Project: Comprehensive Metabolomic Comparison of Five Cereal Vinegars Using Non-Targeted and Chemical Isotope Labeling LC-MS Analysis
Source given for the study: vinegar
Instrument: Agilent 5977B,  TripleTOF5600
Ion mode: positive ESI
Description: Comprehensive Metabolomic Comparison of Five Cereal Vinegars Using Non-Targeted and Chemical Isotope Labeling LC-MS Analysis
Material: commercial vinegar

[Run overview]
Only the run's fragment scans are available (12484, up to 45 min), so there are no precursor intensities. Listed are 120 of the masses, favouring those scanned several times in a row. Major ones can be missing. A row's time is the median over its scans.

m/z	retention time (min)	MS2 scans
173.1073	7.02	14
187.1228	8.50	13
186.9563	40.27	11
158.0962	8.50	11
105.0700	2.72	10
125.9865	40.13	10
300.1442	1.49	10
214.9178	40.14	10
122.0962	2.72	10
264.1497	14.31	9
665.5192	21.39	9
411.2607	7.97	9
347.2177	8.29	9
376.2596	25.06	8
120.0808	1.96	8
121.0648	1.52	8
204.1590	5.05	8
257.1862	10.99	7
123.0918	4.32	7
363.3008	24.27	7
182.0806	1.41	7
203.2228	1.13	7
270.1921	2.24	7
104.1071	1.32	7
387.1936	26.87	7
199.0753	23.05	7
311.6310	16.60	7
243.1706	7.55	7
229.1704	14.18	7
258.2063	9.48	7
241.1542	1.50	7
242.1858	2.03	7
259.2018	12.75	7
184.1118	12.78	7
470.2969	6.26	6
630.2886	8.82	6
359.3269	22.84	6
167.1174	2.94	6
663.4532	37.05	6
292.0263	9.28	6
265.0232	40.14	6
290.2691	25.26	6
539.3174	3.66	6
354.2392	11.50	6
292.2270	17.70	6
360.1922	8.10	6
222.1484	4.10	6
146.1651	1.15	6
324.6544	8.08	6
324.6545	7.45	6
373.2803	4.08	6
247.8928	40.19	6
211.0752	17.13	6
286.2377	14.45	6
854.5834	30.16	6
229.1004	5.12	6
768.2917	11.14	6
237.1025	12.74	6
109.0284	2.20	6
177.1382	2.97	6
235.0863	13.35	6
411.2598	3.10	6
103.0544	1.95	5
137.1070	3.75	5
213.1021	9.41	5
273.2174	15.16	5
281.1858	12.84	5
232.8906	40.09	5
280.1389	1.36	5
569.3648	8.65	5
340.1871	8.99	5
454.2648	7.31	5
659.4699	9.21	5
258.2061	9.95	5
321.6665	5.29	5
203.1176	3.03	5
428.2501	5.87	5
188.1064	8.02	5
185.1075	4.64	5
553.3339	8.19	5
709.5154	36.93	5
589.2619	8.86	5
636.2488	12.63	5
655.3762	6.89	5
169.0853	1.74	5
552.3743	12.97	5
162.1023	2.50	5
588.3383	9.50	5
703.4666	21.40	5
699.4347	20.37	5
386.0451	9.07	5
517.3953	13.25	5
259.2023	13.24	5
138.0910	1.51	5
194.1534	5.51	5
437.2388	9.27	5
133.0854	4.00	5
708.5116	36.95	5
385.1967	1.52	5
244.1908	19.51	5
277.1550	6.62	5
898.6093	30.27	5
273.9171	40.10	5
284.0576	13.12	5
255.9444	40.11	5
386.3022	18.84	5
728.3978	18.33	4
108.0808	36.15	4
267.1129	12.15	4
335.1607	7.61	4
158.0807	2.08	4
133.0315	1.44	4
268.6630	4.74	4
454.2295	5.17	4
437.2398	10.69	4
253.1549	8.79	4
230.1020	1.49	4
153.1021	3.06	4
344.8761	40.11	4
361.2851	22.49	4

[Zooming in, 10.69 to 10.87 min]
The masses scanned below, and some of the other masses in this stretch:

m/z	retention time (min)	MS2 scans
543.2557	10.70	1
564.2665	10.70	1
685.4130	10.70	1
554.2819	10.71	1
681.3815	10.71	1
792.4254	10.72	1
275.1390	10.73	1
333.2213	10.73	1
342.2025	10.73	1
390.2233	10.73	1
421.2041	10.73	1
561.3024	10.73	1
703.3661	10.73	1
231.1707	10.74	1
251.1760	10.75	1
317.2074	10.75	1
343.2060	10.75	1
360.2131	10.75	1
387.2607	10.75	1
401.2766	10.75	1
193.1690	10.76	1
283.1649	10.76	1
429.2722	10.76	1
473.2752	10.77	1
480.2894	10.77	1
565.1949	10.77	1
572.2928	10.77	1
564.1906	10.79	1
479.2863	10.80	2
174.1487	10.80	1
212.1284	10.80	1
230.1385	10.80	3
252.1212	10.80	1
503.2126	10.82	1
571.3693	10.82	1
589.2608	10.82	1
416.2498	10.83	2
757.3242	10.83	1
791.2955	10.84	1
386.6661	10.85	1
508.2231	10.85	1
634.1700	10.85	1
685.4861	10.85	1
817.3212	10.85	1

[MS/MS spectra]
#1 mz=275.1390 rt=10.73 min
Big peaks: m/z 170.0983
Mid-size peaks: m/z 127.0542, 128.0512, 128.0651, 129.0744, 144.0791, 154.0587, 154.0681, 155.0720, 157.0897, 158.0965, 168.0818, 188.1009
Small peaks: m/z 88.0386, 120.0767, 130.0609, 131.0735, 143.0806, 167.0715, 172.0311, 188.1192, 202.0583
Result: Likely formula C15H18N2O3 ([M+H]+, ion C15H19N2O3+). Much of the strong signal is not assigned to this ion.

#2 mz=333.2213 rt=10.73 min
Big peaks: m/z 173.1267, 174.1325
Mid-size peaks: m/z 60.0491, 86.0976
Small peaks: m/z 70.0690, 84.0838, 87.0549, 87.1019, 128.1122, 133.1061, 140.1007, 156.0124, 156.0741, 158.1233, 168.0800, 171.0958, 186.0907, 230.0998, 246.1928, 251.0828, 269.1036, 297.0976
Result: Fragments with one fitting formula: 87.0549 C3H7N2O+, 86.0976 C5H12N+. Commonly read as 86.0976 (leucine or isoleucine immonium), though other structures fit.

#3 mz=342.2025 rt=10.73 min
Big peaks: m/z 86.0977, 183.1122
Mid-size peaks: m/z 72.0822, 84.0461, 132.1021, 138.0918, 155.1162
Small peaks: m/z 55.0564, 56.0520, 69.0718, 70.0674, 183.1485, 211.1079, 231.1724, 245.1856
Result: Best ion formula, uncertain: C16H28N3O5+. The call may need more than this one scan.

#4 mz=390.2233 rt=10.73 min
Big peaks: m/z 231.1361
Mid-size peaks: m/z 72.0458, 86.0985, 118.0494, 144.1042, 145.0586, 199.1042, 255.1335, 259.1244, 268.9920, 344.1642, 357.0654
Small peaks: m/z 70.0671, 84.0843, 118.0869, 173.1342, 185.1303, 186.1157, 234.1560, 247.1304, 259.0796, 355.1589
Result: Ion formula C17H32N3O7+; adduct and structure open. This scan alone may not settle the call.

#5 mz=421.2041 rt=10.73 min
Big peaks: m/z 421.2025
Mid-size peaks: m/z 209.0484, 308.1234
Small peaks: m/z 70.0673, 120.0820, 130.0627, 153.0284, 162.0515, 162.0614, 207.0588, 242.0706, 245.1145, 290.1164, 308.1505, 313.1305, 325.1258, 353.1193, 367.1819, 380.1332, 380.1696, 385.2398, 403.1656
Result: Best ion formula, uncertain: C18H30N4NaO6+. This ion alone may not settle the call. Estimated probability 0.77.
Fragment ions: 120.0820 = C8H10N+; 130.0627 = C7H9NNa+; 153.0284 = C6H5N2O3+; 207.0588 = C4H12N2NaO6+; 308.1505 = C16H22NO5+; 367.1819 = C16H28N2NaO6+; 421.2025 = precursor

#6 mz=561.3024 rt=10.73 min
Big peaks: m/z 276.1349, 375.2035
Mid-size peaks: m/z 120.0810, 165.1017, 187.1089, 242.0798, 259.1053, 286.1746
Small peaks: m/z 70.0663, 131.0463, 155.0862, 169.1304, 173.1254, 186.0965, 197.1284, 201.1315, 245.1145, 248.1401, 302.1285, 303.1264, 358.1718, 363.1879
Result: Likely formula C27H40N6O7 ([M+H]+, ion C27H41N6O7+). Estimated probability 0.97.
Structure candidates for C27H40N6O7 [M+H]+, most likely first: CC(NC(=O)C1CCCN1C(=O)C(NC(=O)C(CCC(N)=O)NC(=O)C(N)Cc1ccccc1)C(C)C)C(=O)O (in silico), p=0.15; something else, p=0.85
Fragment ions: 70.0663 = C4H8N+; 120.0810 = C8H10N+; 165.1017 = C9H13N2O+; 187.1089 = C8H15N2O3+; 248.1401 = C13H18N3O2+; 276.1349 = C14H18N3O3+; 358.1718 = C14H24N5O6+; 375.2035 = C19H27N4O4+

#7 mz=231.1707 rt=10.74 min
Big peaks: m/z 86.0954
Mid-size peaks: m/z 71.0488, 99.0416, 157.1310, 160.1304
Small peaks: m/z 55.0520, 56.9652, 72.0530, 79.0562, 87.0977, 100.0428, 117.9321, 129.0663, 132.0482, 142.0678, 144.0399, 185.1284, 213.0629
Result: Best ion formula, uncertain: C11H23N2O3+. The call may need more than this one scan. Estimated probability 0.61.
Structure candidates for C11H22N2O3 [M+H]+, most likely first: CCOC(=O)C(CC(C)C)NC(=O)C(C)N, p=0.21; ethyl 2-[[(2S)-2-aminopropanoyl]amino]-3-methylpentanoate, CCOC(=O)C(NC(=O)C(C)N)C(C)CC, p=0.08; something else, p=0.71
Fragment ions: 71.0488 = C4H7O+; 86.0954 = C5H12N+; 129.0663 = C5H9N2O2+

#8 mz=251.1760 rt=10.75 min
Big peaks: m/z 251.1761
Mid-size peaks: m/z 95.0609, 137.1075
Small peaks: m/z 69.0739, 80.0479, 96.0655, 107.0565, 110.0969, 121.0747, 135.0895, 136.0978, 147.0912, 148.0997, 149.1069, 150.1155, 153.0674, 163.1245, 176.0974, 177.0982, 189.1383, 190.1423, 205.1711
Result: Likely formula C14H22N2O2 ([M+H]+, ion C14H23N2O2+). Estimated probability 0.87.
Fragment ions: 95.0609 = C5H7N2+; 137.1075 = C8H13N2+; 147.0912 = C9H11N2+; 149.1069 = C9H13N2+; 189.1383 = C12H17N2+; 205.1711 = C13H21N2+; 251.1761 = precursor

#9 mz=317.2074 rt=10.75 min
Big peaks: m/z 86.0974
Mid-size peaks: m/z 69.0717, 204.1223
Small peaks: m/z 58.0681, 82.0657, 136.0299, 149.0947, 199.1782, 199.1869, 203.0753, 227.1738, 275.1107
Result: Likely formula C15H28N2O5 ([M+H]+, ion C15H29N2O5+). Estimated probability 0.97. Class: Carboxylic acids and derivatives.
Fragment ions: 86.0974 = C5H12N+; 204.1223 = C9H18NO4+; 227.1738 = C12H23N2O2+

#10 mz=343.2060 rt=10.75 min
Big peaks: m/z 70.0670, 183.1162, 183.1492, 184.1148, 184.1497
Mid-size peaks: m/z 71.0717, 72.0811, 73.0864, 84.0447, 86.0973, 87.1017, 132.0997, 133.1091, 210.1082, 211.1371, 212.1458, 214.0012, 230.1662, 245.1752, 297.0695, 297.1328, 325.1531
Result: Fragments with one fitting formula: 86.0973 C5H12N+, 84.0447 C4H6NO+, 72.0811 C4H10N+. Commonly read as 86.0973 (leucine or isoleucine immonium), 84.0447 (glutamate or glutamine fragment), though other structures fit.

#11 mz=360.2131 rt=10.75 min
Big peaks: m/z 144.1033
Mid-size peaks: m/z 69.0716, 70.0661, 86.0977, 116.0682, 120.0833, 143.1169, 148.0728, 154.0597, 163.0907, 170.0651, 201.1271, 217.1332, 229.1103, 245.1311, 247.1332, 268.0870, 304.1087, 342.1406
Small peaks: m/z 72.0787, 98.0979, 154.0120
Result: Ion formula C16H30N3O6+; adduct and structure open. This scan alone may not settle the call.

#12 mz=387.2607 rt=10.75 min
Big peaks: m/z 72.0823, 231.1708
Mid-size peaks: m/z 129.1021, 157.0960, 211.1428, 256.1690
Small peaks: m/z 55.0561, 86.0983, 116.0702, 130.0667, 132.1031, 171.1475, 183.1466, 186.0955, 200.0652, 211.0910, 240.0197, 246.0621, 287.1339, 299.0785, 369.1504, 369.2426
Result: Likely formula C18H34N4O5 ([M+H]+, ion C18H35N4O5+). This scan alone may not settle the call. Estimated probability 0.86.
Fragment ions: 129.1021 = C6H13N2O+; 132.1031 = C6H14NO2+; 157.0960 = C7H13N2O2+; 200.0652 = C7H10N3O4+; 211.1428 = C11H19N2O2+; 231.1708 = C11H23N2O3+; 256.1690 = C17H22NO+; 287.1339 = C11H19N4O5+

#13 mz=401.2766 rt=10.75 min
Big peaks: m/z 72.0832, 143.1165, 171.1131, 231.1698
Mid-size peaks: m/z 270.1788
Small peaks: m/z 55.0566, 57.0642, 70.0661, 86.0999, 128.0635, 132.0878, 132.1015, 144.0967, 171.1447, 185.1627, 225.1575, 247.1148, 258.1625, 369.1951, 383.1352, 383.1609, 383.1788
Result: Best ion formula, uncertain: C19H37N4O5+. The call may need more than this one scan.

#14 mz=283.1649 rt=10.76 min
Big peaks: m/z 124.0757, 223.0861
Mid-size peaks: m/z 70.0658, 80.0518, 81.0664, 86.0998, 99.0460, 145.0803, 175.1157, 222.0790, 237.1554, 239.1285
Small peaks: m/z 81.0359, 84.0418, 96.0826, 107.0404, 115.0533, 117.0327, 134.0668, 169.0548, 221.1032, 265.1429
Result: Best ion formula, uncertain: C14H23N2O4+.

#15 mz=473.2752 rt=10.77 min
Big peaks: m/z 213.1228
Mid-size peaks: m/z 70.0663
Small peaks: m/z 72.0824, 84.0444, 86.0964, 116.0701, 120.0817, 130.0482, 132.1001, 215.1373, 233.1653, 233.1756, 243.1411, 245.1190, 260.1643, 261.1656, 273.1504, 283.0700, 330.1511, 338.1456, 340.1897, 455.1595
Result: Likely formula C25H36N4O5 ([M+H]+, ion C25H37N4O5+). Estimated probability 0.95. Class: Polypeptides.
Structure candidates for C25H36N4O5 [M+H]+, most likely first: Ile-Phe-Pro-Pro, CCC(C)C(N)C(=O)NC(Cc1ccccc1)C(=O)N1CCCC1C(=O)N1CCCC1C(=O)O, p=0.16; CCC(C)C(NC(=O)C(N)Cc1ccccc1)C(=O)N1CCCC1C(=O)N1CCCC1C(=O)O (in silico), p=0.05; something else, p=0.79
Fragment ions: 70.0663 = C4H8N+; 86.0964 = C5H12N+; 116.0701 = C5H10NO2+; 120.0817 = C8H10N+; 213.1228 = C10H17N2O3+; 233.1653 = C14H21N2O+; 245.1190 = C15H17O3+; 273.1504 = C17H21O3+; 340.1897 = C21H26NO3+

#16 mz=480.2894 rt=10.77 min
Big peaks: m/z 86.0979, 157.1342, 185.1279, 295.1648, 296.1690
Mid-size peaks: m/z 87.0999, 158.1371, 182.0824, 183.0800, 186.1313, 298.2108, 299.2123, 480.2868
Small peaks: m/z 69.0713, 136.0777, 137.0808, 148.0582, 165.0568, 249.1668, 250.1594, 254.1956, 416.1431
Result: Likely formula C24H38N4O6 ([M+H]+, ion C24H39N4O6+). What was isolated is the M+1 isotope of that ion. Estimated probability 0.88.

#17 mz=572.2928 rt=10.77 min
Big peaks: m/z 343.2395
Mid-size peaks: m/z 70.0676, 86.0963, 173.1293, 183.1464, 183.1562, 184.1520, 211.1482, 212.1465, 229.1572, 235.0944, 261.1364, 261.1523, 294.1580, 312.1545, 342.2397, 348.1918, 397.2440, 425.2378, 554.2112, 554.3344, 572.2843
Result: Best ion formula, uncertain: C25H42N5O10+. Estimated probability 0.54.
Structure candidates for C25H41N5O10 [M+H]+, most likely first: CC(C)CC(NC(=O)C(CC(C)C)NC(=O)C1CCCN1C(=O)C(CC(=O)O)NC(=O)C(N)CC(=O)O)C(=O)O, p=0.09; CCC(C)C(NC(=O)C1CCCN1)C(=O)NC(CC(C)C)C(=O)NC(CC(=O)O)C(=O)NC(CC(=O)O)C(=O)O, p=0.08; CCC(C)C(NC(=O)C(CC(C)C)NC(=O)C1CCCN1C(=O)C(CC(=O)O)NC(=O)C(N)CC(=O)O)C(=O)O (in silico), p=0.05; something else, p=0.78
Fragment ions: 86.0963 = C5H12N+; 173.1293 = C8H17N2O2+; 211.1482 = C16H19+; 235.0944 = C11H13N3O3+•; 261.1523 = C19H19N+•; 312.1545 = C14H22N3O5+; 342.2397 = C17H32N3O4+; 343.2395 = C21H31N2O2+; 348.1918 = C18H26N3O4+

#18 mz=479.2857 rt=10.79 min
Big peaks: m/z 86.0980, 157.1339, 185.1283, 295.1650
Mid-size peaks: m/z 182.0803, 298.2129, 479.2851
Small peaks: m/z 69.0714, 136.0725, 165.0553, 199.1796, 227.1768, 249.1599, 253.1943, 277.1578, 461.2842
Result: Likely formula C24H38N4O6 ([M+H]+, ion C24H39N4O6+). Estimated probability 0.98.
Structure candidates for C24H38N4O6 [M+H]+, most likely first: CCC(C)C(NC(=O)C(C)N)C(=O)NC(C(=O)NC(Cc1ccc(O)cc1)C(=O)O)C(C)CC (in silico), p=0.07; CCC(C)C(NC(=O)C(C)N)C(=O)NC(CC(C)C)C(=O)NC(Cc1ccc(O)cc1)C(=O)O (in silico), p=0.03; something else, p=0.90
Fragment ions: 136.0725 = C3H10N3O3+; 157.1339 = C8H17N2O+; 165.0553 = C9H9O3+; 182.0803 = C9H12NO3+; 185.1283 = C9H17N2O2+; 199.1796 = C11H23N2O+; 249.1599 = C14H21N2O2+; 253.1943 = C19H25+; 295.1650 = C15H23N2O4+; 298.2129 = C15H28N3O3+; 479.2851 = precursor

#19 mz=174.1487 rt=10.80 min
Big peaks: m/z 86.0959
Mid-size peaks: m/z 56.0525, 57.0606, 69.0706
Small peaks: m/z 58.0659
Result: Likely formula C9H19NO2 ([M+H]+, ion C9H20NO2+). Estimated probability 0.99.
Structure candidates for C9H19NO2 [M+H]+, most likely first: propan-2-yl (2S,3S)-2-amino-3-methylpentanoate, CCC(C)C(N)C(=O)OC(C)C, p=0.05; propyl (2S,3S)-2-amino-3-methylpentanoate, CCCOC(=O)C(N)C(C)CC, p=0.05; something else, p=0.90
Fragment ions: 58.0659 = C3H8N+; 69.0706 = C5H9+; 86.0959 = C5H12N+

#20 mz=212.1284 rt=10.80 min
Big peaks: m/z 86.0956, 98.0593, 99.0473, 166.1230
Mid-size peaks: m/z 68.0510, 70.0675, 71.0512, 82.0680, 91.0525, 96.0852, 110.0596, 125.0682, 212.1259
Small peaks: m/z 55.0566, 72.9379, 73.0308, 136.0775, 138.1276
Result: Ion formula C11H18NO3+; adduct and structure open. Estimated probability 1.00.
Structure candidates, most likely first: 4-methyl-2-(4-oxopentanoylamino)pentanoic acid, CC(=O)CCC(=O)NC(CC(C)C)C(=O)O as [M+H-H2O]+, p=0.39; 4-methyl-2-(pent-4-ynoylamino)pentanoic acid, C#CCCC(=O)NC(CC(C)C)C(=O)O as [M+H]+, p=0.03; something else, p=0.58
Fragment ions: 86.0956 = C5H12N+; 98.0593 = C5H8NO+; 110.0596 = C6H8NO+; 138.1276 = C9H16N+; 166.1230 = C10H16NO+; 212.1259 = precursor

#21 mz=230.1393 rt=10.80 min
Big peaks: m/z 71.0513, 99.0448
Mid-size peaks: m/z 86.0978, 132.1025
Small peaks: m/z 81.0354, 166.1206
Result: Likely formula C11H19NO4 ([M+H]+, ion C11H20NO4+). This scan alone may not settle the call. Estimated probability 0.85.
Structure candidates for C11H19NO4 [M+H]+, most likely first: 4-methyl-2-(4-oxopentanoylamino)pentanoic acid, CC(=O)CCC(=O)NC(CC(C)C)C(=O)O, p=0.19; something else, p=0.81
Fragment ions: 99.0448 = C5H7O2+; 132.1025 = C6H14NO2+

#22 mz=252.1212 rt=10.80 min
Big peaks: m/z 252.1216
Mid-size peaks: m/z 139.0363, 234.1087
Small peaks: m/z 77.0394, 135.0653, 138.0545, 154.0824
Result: Best ion formula, uncertain: C11H19NNaO4+. Estimated probability 0.59.
Fragment ions: 77.0394 = C6H5+; 135.0653 = C5H11O4+; 138.0545 = C7H8NO2+; 139.0363 = C5H8NaO3+; 234.1087 = C11H17NNaO3+; 252.1216 = precursor

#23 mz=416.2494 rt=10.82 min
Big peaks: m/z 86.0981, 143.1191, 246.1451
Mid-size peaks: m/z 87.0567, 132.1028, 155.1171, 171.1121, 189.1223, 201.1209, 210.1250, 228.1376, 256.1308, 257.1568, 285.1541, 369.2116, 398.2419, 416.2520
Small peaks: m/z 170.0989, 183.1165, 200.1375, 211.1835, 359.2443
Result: Tentatively CC(C)CC(NC(=O)CNC(=O)CNC(=O)C(CC(C)C)NC(=O)CN)C(=O)O or a related isomer (C18H33N5O6, [M+H]+). Estimated probability 0.51.
Structure candidates for C18H33N5O6 [M+H]+, most likely first: CC(C)CC(NC(=O)CNC(=O)CNC(=O)C(CC(C)C)NC(=O)CN)C(=O)O, p=0.21; something else, p=0.79
Fragment ions: 132.1028 = C6H14NO2+; 143.1191 = C7H15N2O+; 155.1171 = C8H15N2O+; 171.1121 = C8H15N2O2+; 183.1165 = C14H15+; 228.1376 = C15H18NO+; 246.1451 = C10H20N3O4+; 285.1541 = C12H21N4O4+; 369.2116 = C17H29N4O5+; 398.2419 = C18H32N5O5+; 416.2520 = precursor

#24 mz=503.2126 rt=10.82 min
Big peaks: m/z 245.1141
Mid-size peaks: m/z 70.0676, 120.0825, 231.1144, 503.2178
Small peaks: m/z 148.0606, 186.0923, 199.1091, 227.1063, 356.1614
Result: Likely formula C24H30N4O8 ([M+H]+, ion C24H31N4O8+). Estimated probability 0.98.
Structure candidates for C24H30N4O8 [M+H]+, most likely first: O=C(O)CCC(NC(=O)C1CCCN1C(=O)C(Cc1ccccc1)NC(=O)C1CCC(=O)N1)C(=O)O (in silico), p=0.11; COC(=O)C(CC(=O)O)NC(=O)C1CCCN1C(=O)C(Cc1ccccc1)NC(=O)C1CCC(=O)N1 (in silico), p=0.04; something else, p=0.85
Fragment ions: 227.1063 = C15H15O2+; 231.1144 = C13H15N2O2+; 245.1141 = C10H17N2O5+; 356.1614 = C19H22N3O4+; 503.2178 = precursor

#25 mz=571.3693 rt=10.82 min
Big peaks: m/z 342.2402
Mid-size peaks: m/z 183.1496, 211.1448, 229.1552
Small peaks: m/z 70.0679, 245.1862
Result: Likely formula C28H50N4O8 ([M+H]+, ion C28H51N4O8+). Estimated probability 0.96.
Fragment ions: 183.1496 = C10H19N2O+; 211.1448 = C11H19N2O2+; 229.1552 = C11H21N2O3+; 245.1862 = C12H25N2O3+

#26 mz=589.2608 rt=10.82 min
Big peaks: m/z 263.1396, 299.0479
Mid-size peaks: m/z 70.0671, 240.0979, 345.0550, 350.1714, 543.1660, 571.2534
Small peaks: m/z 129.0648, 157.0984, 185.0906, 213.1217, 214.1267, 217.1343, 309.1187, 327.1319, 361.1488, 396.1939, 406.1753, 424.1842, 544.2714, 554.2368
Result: Likely formula C27H36N6O9 ([M+H]+, ion C27H37N6O9+). Estimated probability 0.99. Class: Polypeptides.
Structure candidates for C27H36N6O9 [M+H]+, most likely first: NC(=O)CCC(NC(=O)C1CCC(=O)N1)C(=O)NC(CO)C(=O)N1CCCC1C(=O)NC(Cc1ccccc1)C(=O)O (in silico), p=0.10; something else, p=0.90
Fragment ions: 157.0984 = C7H13N2O2+; 217.1343 = C13H17N2O+; 240.0979 = C10H14N3O4+; 263.1396 = C14H19N2O3+; 345.0550 = C10H11N5O9+•; 350.1714 = C17H24N3O5+; 571.2534 = C27H35N6O8+

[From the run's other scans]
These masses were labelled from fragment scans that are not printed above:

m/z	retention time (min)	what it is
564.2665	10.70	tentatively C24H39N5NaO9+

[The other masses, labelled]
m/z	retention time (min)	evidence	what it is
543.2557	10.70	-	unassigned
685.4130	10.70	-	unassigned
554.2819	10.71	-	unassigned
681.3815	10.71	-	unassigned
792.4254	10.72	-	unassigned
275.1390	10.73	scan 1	probably C15H18N2O3 [M+H]+ (the spectrum may be mixed)
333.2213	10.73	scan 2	unassigned
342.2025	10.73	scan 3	tentatively C16H28N3O5+
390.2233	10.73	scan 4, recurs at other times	probably C17H32N3O7+ (perhaps background, or a peak's tail)
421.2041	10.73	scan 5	tentatively C18H30N4NaO6+
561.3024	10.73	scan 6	probably C27H40N6O7 [M+H]+
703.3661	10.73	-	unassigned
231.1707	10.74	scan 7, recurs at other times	tentatively C11H23N2O3+ (perhaps background, or a peak's tail)
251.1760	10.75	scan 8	probably C14H22N2O2 [M+H]+
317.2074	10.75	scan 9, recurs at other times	probably C15H28N2O5 [M+H]+ (perhaps background, or a peak's tail)
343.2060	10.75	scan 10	unassigned
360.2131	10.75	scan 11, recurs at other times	probably C16H30N3O6+ (perhaps background, or a peak's tail)
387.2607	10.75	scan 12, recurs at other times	probably C18H34N4O5 [M+H]+ (perhaps background, or a peak's tail)
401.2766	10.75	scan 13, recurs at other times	tentatively C19H37N4O5+ (perhaps background, or a peak's tail)
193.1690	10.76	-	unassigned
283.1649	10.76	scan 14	tentatively C14H23N2O4+
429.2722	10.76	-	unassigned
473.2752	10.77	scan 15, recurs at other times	probably C25H36N4O5 [M+H]+ (perhaps background, or a peak's tail)
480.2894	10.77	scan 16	perhaps an isotope peak of C24H39N4O6+
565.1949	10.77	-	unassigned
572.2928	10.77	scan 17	tentatively C25H42N5O10+
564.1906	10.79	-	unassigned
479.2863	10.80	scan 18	probably C24H38N4O6 [M+H]+
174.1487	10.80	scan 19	probably C9H19NO2 [M+H]+
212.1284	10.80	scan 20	C11H18NO3+
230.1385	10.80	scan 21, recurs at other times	probably C11H19NO4 [M+H]+ (perhaps background, or a peak's tail)
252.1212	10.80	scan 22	tentatively C11H19NNaO4+
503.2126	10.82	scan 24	probably C24H30N4O8 [M+H]+
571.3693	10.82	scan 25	probably C28H50N4O8 [M+H]+
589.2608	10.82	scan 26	probably C27H36N6O9 [M+H]+
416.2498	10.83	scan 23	tentatively CC(C)CC(NC(=O)CNC(=O)CNC(=O)C(CC(C)C)NC(=O)CN)C(=O)O or an isomer, C18H33N5O6 [M+H]+
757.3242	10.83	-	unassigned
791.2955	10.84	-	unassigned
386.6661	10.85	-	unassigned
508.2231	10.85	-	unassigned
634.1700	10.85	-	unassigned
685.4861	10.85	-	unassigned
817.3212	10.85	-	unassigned